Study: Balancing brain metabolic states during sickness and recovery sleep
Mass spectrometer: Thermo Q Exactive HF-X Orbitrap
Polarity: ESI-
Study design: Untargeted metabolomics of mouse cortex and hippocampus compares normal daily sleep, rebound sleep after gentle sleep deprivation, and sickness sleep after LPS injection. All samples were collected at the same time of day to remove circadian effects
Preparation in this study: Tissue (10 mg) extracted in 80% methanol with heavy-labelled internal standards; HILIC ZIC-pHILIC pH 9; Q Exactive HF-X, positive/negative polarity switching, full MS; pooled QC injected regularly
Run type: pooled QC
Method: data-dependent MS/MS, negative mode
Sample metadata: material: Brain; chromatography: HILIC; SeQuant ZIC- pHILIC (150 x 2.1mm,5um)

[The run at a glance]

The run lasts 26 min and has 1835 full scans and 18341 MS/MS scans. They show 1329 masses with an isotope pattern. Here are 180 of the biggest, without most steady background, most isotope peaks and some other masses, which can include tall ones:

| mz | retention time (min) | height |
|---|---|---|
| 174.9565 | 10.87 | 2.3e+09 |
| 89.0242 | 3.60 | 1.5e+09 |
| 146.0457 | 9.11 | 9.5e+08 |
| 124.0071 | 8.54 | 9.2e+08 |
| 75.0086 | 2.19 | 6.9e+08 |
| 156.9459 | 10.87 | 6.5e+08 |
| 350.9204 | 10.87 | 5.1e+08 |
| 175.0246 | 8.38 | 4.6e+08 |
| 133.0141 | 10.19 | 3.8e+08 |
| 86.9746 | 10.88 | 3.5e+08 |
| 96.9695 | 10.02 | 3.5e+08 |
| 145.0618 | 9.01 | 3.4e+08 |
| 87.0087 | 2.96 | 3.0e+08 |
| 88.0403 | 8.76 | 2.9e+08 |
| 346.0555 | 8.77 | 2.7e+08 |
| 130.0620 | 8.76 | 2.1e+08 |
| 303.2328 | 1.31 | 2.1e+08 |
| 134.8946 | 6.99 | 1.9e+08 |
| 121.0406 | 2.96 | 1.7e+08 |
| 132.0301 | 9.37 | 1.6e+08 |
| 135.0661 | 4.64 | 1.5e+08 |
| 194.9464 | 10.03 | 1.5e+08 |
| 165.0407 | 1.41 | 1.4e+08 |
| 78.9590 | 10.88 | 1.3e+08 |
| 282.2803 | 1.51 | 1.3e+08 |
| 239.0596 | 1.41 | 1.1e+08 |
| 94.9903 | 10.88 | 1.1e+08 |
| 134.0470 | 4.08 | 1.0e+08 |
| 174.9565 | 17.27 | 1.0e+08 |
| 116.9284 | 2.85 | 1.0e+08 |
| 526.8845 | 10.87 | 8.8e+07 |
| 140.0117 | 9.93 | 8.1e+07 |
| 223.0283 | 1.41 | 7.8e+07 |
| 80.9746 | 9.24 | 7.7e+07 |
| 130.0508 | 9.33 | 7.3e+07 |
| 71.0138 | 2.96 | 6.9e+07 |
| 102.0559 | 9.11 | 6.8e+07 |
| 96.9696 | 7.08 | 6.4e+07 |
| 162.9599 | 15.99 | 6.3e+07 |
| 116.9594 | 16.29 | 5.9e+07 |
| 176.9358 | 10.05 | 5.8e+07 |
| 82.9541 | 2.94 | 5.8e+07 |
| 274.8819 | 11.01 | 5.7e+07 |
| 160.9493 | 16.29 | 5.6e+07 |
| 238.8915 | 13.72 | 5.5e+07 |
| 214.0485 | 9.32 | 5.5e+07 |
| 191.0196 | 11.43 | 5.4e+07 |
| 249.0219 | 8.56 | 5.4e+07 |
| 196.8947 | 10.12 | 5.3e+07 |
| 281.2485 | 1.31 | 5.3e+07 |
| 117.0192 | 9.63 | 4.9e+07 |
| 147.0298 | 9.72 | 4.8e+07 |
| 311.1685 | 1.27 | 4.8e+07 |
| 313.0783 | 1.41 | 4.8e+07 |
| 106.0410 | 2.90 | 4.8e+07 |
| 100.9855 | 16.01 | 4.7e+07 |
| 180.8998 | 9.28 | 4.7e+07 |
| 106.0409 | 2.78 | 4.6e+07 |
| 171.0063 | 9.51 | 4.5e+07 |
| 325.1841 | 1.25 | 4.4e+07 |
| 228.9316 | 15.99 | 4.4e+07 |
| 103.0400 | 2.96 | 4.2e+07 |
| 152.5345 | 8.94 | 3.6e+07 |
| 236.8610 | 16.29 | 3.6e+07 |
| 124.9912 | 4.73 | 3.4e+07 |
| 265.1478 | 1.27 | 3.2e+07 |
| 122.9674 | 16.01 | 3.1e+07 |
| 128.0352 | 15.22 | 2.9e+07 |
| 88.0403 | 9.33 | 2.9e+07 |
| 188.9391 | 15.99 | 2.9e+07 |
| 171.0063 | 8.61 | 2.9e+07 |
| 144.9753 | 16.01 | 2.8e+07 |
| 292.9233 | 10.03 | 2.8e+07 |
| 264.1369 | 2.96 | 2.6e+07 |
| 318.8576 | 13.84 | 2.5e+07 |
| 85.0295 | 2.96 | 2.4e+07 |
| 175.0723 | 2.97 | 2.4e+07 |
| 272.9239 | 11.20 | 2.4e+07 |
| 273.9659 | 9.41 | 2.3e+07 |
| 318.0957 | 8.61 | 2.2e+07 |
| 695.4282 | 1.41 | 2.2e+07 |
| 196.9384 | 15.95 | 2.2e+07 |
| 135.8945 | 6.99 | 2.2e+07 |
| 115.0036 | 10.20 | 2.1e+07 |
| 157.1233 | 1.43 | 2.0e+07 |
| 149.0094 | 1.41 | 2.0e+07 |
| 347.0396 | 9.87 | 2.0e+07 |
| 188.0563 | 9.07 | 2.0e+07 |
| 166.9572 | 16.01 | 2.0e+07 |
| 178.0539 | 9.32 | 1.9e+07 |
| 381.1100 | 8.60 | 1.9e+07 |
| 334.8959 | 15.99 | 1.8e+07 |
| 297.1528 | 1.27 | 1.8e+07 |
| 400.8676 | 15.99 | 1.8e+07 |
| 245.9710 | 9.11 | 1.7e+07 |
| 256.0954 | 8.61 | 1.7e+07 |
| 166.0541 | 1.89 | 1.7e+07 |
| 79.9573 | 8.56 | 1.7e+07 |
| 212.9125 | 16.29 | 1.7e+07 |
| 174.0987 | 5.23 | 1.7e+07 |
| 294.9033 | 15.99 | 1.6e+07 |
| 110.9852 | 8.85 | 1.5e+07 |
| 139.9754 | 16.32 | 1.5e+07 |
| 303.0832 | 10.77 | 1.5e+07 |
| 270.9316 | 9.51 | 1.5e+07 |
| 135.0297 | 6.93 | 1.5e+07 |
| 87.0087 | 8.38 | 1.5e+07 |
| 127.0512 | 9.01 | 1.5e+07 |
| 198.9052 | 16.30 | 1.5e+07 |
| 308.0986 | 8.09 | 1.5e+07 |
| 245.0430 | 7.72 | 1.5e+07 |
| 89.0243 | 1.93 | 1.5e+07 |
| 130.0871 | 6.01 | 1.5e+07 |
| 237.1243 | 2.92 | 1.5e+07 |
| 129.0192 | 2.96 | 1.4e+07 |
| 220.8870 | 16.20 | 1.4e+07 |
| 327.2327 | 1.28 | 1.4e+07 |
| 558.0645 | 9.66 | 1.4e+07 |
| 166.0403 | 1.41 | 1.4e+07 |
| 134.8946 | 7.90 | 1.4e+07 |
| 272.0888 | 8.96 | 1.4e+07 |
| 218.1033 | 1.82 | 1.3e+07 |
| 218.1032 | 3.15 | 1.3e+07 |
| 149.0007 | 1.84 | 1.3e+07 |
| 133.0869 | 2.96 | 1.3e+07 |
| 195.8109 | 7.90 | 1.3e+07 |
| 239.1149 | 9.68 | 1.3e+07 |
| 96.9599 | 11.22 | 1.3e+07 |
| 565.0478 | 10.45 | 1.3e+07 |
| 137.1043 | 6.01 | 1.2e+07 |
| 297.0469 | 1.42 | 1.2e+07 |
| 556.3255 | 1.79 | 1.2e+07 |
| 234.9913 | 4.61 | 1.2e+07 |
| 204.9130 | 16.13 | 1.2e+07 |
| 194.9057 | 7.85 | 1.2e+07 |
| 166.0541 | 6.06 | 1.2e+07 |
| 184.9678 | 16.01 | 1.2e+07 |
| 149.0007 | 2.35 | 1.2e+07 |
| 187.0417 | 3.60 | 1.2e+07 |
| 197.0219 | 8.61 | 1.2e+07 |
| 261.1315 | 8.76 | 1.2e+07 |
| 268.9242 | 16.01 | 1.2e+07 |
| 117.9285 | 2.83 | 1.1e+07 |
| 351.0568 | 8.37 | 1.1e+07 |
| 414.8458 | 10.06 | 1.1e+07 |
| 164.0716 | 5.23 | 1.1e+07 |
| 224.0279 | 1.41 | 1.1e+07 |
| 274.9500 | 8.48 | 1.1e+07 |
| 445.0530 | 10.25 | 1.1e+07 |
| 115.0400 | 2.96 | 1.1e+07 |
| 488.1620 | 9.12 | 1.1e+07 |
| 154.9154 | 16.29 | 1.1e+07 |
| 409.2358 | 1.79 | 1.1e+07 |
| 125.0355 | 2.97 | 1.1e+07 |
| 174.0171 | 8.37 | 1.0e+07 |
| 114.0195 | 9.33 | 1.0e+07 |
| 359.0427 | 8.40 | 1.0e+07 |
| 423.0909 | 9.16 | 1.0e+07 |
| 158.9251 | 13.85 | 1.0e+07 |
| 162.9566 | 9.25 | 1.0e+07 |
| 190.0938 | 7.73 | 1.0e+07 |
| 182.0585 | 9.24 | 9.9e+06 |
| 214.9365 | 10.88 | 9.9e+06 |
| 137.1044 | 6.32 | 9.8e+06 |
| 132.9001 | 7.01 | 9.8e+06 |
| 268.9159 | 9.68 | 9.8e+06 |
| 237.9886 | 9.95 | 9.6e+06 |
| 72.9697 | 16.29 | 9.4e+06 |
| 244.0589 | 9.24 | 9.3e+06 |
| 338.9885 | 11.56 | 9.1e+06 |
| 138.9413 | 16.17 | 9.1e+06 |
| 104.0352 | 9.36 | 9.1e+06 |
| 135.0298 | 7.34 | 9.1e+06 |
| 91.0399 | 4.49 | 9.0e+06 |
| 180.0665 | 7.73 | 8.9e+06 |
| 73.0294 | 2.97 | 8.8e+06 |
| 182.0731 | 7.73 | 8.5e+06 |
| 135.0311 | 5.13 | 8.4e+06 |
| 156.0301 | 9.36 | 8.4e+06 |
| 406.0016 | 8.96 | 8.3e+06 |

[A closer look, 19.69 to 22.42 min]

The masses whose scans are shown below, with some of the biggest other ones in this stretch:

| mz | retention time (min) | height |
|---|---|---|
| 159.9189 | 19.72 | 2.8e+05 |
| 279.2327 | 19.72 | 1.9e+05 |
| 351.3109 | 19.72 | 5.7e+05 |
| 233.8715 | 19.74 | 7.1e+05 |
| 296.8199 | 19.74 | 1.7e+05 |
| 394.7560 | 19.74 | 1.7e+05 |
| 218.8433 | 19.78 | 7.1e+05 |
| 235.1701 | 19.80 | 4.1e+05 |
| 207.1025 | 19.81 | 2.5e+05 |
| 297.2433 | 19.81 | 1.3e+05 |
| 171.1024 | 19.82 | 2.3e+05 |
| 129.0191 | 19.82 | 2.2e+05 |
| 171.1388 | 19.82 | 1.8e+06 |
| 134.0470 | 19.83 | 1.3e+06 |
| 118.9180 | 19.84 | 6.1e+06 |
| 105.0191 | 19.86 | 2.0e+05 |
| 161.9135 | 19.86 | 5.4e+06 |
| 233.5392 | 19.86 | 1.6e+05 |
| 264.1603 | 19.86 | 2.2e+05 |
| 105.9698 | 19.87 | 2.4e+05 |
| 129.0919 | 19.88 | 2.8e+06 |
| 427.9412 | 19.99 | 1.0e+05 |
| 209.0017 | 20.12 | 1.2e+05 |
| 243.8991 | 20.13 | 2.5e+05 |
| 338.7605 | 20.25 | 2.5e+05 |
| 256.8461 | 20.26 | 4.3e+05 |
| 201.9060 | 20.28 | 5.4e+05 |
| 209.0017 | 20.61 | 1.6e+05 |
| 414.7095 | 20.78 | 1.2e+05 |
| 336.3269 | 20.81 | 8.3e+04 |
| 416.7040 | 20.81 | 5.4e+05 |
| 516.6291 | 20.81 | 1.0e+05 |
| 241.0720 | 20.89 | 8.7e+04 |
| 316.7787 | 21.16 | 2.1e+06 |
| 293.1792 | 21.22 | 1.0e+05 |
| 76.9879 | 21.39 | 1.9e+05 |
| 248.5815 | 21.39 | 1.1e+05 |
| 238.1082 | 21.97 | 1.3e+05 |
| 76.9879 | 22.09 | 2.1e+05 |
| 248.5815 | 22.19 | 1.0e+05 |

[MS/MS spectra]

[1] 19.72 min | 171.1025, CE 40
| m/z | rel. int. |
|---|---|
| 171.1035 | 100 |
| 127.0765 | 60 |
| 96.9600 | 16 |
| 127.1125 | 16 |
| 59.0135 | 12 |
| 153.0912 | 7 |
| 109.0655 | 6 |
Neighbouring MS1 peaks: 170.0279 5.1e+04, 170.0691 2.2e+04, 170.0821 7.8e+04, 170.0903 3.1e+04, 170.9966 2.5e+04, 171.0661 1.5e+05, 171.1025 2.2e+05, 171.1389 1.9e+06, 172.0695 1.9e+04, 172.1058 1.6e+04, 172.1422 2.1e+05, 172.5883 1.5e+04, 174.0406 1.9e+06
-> The ion is C9H15O3-. A better scan would help confirm this. (p = 0.97) The spectrum may be mixed.
Assigned peaks: 59.0135: C2H3O2-; 109.0655: C7H9O- loss of C2H6O2; 127.0765: C7H11O2- loss of C2H4O; 127.1125: C8H15O- loss of CO2; 153.0912: C9H13O2- loss of H2O; 171.1035: C9H15O3- (precursor)

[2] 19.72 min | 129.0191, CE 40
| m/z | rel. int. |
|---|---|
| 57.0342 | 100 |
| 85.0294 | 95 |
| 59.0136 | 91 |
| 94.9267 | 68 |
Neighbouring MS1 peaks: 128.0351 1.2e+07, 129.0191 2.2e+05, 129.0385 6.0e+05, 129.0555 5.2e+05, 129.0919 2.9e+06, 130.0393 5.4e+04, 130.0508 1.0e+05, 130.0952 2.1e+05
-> The ion is C5H5O4-. (p = 1.00).
Assigned peaks: 57.0342: C3H5O- loss of C2O3; 59.0136: C2H3O2- loss of C3H2O2; 85.0294: C4H5O2- loss of CO2

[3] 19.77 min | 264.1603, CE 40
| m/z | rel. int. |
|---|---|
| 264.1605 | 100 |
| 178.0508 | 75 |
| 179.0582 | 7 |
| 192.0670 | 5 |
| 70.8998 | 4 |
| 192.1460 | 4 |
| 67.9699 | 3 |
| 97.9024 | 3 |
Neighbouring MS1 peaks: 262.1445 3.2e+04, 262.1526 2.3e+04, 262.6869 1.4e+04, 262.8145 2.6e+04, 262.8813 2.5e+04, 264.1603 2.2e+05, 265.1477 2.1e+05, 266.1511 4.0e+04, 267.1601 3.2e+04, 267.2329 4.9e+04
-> C15H22NO3-; most likely C15H23NO3 as [M-H]-. No structure assigned. (p = 0.98).
Assigned peaks: 178.0508: C9H8NO3- loss of C6H14; 192.0670: C10H10NO3- loss of C5H12; 264.1605: C15H22NO3- (precursor)

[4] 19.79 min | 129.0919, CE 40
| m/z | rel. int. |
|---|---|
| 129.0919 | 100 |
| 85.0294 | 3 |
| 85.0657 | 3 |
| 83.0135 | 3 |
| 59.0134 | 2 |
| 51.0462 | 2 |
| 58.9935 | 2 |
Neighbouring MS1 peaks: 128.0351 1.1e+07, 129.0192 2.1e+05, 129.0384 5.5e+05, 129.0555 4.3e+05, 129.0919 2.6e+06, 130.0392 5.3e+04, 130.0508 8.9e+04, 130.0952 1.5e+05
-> C7H13O2-; most likely C7H14O2 as [M-H]-. No structure assigned. (p = 0.92).
Structure candidates for C7H14O2 [M-H]-, most likely first: 3,4-dimethyl valeric acid, CC(C)C(C)CC(=O)O, p=0.04; 2-Ethyl-2-methylbutanoic acid, CCC(C)(CC)C(=O)O, p=0.04; 2,2-Dimethylpentanoic acid, CCCC(C)(C)C(=O)O, p=0.04; other, p=0.88
Assigned peaks: 59.0134: C2H3O2- loss of C5H10; 85.0294: C4H5O2- loss of C3H8; 85.0657: C5H9O- loss of C2H4O; 129.0919: C7H13O2- (precursor)

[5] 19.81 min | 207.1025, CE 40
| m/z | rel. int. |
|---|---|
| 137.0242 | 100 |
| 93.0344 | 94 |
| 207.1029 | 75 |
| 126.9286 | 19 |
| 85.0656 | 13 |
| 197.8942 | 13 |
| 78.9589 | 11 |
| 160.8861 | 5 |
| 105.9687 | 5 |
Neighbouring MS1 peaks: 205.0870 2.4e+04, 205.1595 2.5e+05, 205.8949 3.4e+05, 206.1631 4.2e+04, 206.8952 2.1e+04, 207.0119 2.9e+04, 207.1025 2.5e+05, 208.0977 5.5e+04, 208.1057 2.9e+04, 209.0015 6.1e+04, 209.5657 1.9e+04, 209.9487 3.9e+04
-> C12H15O3-; most likely C12H16O3 as [M-H]-. No structure assigned. (p = 1.00). Class: Benzene and substituted derivatives.
Structure candidates for C12H16O3 [M-H]-, most likely first: Isoamyl salicylate, CC(C)CCOC(=O)c1ccccc1O, p=0.36; Amyl salicylate, CCCCCOC(=O)c1ccccc1O, p=0.21; 2-methylbutyl 2-hydroxybenzoate, CCC(C)COC(=O)c1ccccc1O, p=0.04; other, p=0.39
Assigned peaks: 85.0656: C5H9O-; 93.0344: C6H5O-; 137.0242: C7H5O3- loss of C5H10; 207.1029: C12H15O3- (precursor)

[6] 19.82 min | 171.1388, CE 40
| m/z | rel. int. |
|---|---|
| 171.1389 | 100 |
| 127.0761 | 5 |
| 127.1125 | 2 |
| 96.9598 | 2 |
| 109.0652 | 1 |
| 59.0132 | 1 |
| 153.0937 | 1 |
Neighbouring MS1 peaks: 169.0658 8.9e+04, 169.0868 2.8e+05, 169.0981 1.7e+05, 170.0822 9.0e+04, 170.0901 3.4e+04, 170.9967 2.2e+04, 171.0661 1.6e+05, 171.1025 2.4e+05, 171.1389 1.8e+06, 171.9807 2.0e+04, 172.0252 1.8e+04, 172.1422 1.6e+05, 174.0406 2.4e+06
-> C10H19O2-; most likely C10H20O2 as [M-H]-. No structure assigned. (p = 0.96).
Assigned peaks: 59.0132: C2H3O2-; 109.0652: C7H9O-; 127.0761: C7H11O2- loss of C3H8; 127.1125: C8H15O- loss of C2H4O; 171.1389: C10H19O2- (precursor)

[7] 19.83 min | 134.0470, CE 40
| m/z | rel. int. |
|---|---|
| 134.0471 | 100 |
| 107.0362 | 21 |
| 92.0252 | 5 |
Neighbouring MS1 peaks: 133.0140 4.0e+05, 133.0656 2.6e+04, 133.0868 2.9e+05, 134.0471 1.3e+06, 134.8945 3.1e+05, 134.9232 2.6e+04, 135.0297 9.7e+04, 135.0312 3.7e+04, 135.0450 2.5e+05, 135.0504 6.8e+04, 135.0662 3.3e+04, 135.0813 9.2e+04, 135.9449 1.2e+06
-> The ion is C5H4N5-. (p = 1.00).
Assigned peaks: 92.0252: C4H2N3- loss of CH2N2; 107.0362: C4H3N4- loss of HCN; 134.0471: C5H4N5- (precursor)

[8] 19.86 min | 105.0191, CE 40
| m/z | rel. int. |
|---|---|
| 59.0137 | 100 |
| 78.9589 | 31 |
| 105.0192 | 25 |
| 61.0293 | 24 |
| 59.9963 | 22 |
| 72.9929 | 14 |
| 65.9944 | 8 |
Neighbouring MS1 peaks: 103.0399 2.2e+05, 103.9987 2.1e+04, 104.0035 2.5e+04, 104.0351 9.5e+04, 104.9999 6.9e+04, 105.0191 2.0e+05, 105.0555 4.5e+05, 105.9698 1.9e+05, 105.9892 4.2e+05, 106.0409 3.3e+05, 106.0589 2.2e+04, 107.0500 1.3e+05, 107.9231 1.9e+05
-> The ion is C3H5O4-. (p = 1.00).
Assigned peaks: 59.0137: C2H3O2- loss of CH2O2; 61.0293: C2H5O2- loss of CO2; 72.9929: C2HO3- loss of CH4O; 105.0192: C3H5O4- (precursor)

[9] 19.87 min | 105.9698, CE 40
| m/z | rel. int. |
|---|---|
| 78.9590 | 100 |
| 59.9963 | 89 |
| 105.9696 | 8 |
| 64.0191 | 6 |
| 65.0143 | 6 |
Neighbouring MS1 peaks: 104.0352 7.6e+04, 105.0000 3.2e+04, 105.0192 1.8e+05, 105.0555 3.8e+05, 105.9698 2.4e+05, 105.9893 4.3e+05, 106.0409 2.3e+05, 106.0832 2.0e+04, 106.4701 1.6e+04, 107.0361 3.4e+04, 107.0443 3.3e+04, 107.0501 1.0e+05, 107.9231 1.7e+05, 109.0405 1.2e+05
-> The ion is CHNO3P-. This ion alone may not settle the call. (p = 0.97).
Assigned peaks: 78.9590: O3P- loss of HCN; 105.9696: CHNO3P- (precursor)

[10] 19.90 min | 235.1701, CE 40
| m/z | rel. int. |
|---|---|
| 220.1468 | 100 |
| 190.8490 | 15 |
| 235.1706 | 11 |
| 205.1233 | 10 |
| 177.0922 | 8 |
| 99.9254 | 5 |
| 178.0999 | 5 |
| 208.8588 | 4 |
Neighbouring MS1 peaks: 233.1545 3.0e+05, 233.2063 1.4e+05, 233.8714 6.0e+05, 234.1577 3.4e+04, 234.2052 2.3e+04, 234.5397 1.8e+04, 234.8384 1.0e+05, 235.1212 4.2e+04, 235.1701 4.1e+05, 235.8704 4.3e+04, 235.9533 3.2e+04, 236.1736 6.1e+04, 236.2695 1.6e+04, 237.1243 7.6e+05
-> C15H23O2-; most likely C15H24O2 as [M-H]-. No structure assigned. (p = 1.00). Class: Phenols.
Structure candidates for C15H24O2 [M-H]-, most likely first: 2,6-di-tert-butyl-4-methoxyphenol, COc1cc(C(C)(C)C)c(O)c(C(C)(C)C)c1, p=0.31; 2,5-Di-tert-butyl-4-methoxyphenol, COc1cc(C(C)(C)C)c(O)cc1C(C)(C)C, p=0.16; other, p=0.53
Assigned peaks: 177.0922: C11H13O2- loss of C4H10; 205.1233: C13H17O2- loss of C2H6; 220.1468: C14H20O2-•; 235.1706: C15H23O2- (precursor)

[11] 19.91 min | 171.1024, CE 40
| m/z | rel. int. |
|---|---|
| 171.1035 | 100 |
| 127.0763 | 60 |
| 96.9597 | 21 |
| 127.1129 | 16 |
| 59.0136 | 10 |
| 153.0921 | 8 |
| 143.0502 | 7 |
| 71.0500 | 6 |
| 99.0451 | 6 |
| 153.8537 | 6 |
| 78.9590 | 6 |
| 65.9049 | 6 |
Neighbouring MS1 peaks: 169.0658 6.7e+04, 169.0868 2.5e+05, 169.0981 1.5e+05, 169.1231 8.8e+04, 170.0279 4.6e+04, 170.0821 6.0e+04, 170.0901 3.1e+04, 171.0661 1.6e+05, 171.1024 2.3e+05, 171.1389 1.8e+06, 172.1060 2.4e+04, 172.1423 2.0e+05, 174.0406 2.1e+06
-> The ion is C9H15O3-. (p = 0.99).
Assigned peaks: 59.0136: C2H3O2-; 71.0500: C4H7O-; 99.0451: C5H7O2- loss of C4H8O; 127.0763: C7H11O2- loss of C2H4O; 127.1129: C8H15O- loss of CO2; 153.0921: C9H13O2- loss of H2O; 171.1035: C9H15O3- (precursor)

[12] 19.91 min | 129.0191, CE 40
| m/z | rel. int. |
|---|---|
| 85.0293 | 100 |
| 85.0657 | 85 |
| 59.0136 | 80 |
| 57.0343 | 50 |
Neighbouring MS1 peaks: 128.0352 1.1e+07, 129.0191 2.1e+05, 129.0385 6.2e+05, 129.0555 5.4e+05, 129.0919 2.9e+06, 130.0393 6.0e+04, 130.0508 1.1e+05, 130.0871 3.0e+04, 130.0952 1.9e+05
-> The ion is C5H5O4-. (p = 1.00).
Assigned peaks: 57.0343: C3H5O- loss of C2O3; 59.0136: C2H3O2- loss of C3H2O2; 85.0293: C4H5O2- loss of CO2

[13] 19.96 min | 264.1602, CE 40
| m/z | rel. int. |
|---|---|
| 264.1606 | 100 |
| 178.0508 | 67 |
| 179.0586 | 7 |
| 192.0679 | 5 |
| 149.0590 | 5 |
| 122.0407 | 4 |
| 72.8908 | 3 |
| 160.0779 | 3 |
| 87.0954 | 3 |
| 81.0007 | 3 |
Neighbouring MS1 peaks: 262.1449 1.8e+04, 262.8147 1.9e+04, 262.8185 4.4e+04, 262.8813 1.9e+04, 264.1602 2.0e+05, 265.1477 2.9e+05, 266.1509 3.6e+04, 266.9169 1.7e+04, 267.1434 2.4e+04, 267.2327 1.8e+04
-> C15H22NO3-; most likely C15H23NO3 as [M-H]-. No structure assigned. A better scan would help confirm this. (p = 0.74).
Assigned peaks: 178.0508: C9H8NO3- loss of C6H14; 179.0586: C9H9NO3-•; 264.1606: C15H22NO3- (precursor)

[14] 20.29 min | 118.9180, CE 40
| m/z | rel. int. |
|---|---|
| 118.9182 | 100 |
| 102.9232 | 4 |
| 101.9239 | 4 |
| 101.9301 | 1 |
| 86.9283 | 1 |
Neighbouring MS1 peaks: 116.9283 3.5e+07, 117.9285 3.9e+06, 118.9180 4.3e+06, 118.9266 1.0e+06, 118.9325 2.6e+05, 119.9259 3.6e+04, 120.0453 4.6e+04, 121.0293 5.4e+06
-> Reads as inorganic or metal-containing ion. A better scan would help confirm this. (p = 0.78)

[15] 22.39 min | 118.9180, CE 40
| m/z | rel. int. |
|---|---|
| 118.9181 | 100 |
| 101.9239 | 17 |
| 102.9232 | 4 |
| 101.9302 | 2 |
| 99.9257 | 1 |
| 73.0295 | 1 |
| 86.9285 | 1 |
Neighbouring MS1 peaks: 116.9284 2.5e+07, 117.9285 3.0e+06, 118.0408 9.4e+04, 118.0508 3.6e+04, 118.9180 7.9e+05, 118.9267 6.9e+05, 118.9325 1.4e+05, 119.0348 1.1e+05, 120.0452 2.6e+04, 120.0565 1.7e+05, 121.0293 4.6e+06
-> Reads as inorganic or metal-containing ion. (p = 0.80) The spectrum may be mixed.

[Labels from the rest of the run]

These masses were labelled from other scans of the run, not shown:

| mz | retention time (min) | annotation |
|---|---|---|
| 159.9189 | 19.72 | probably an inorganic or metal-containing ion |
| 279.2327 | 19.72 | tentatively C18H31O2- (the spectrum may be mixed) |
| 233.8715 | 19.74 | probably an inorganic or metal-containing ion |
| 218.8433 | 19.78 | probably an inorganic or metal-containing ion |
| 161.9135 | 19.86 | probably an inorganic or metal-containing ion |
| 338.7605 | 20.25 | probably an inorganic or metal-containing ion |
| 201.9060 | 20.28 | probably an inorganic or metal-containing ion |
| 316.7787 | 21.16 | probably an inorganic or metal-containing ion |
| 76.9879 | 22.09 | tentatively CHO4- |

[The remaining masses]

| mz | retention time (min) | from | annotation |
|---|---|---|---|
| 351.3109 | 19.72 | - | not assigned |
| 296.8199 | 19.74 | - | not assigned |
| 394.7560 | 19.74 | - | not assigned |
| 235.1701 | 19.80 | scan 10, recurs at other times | probably C15H24O2 [M-H]- (perhaps background, or a peak's tail) |
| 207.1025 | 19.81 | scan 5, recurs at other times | probably C12H16O3 [M-H]- (perhaps background, or a peak's tail) |
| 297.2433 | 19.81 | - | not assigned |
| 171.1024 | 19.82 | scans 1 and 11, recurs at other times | probably C9H15O3- (the spectrum may be mixed) (perhaps background, or a peak's tail) |
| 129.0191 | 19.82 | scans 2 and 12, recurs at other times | C5H5O4- (perhaps background, or a peak's tail) |
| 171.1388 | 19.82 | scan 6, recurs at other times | probably C10H20O2 [M-H]- (perhaps background, or a peak's tail) |
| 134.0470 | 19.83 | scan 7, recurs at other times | C5H4N5- (perhaps background, or a peak's tail) |
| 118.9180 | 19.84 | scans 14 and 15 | probably an inorganic or metal-containing ion |
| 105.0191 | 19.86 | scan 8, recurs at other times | C3H5O4- (perhaps background, or a peak's tail) |
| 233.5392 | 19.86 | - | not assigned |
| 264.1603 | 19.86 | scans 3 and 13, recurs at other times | probably C15H23NO3 [M-H]- (perhaps background, or a peak's tail) |
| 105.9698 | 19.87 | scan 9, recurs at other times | probably CHNO3P- (perhaps background, or a peak's tail) |
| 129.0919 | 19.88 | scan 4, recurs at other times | probably C7H14O2 [M-H]- (perhaps background, or a peak's tail) |
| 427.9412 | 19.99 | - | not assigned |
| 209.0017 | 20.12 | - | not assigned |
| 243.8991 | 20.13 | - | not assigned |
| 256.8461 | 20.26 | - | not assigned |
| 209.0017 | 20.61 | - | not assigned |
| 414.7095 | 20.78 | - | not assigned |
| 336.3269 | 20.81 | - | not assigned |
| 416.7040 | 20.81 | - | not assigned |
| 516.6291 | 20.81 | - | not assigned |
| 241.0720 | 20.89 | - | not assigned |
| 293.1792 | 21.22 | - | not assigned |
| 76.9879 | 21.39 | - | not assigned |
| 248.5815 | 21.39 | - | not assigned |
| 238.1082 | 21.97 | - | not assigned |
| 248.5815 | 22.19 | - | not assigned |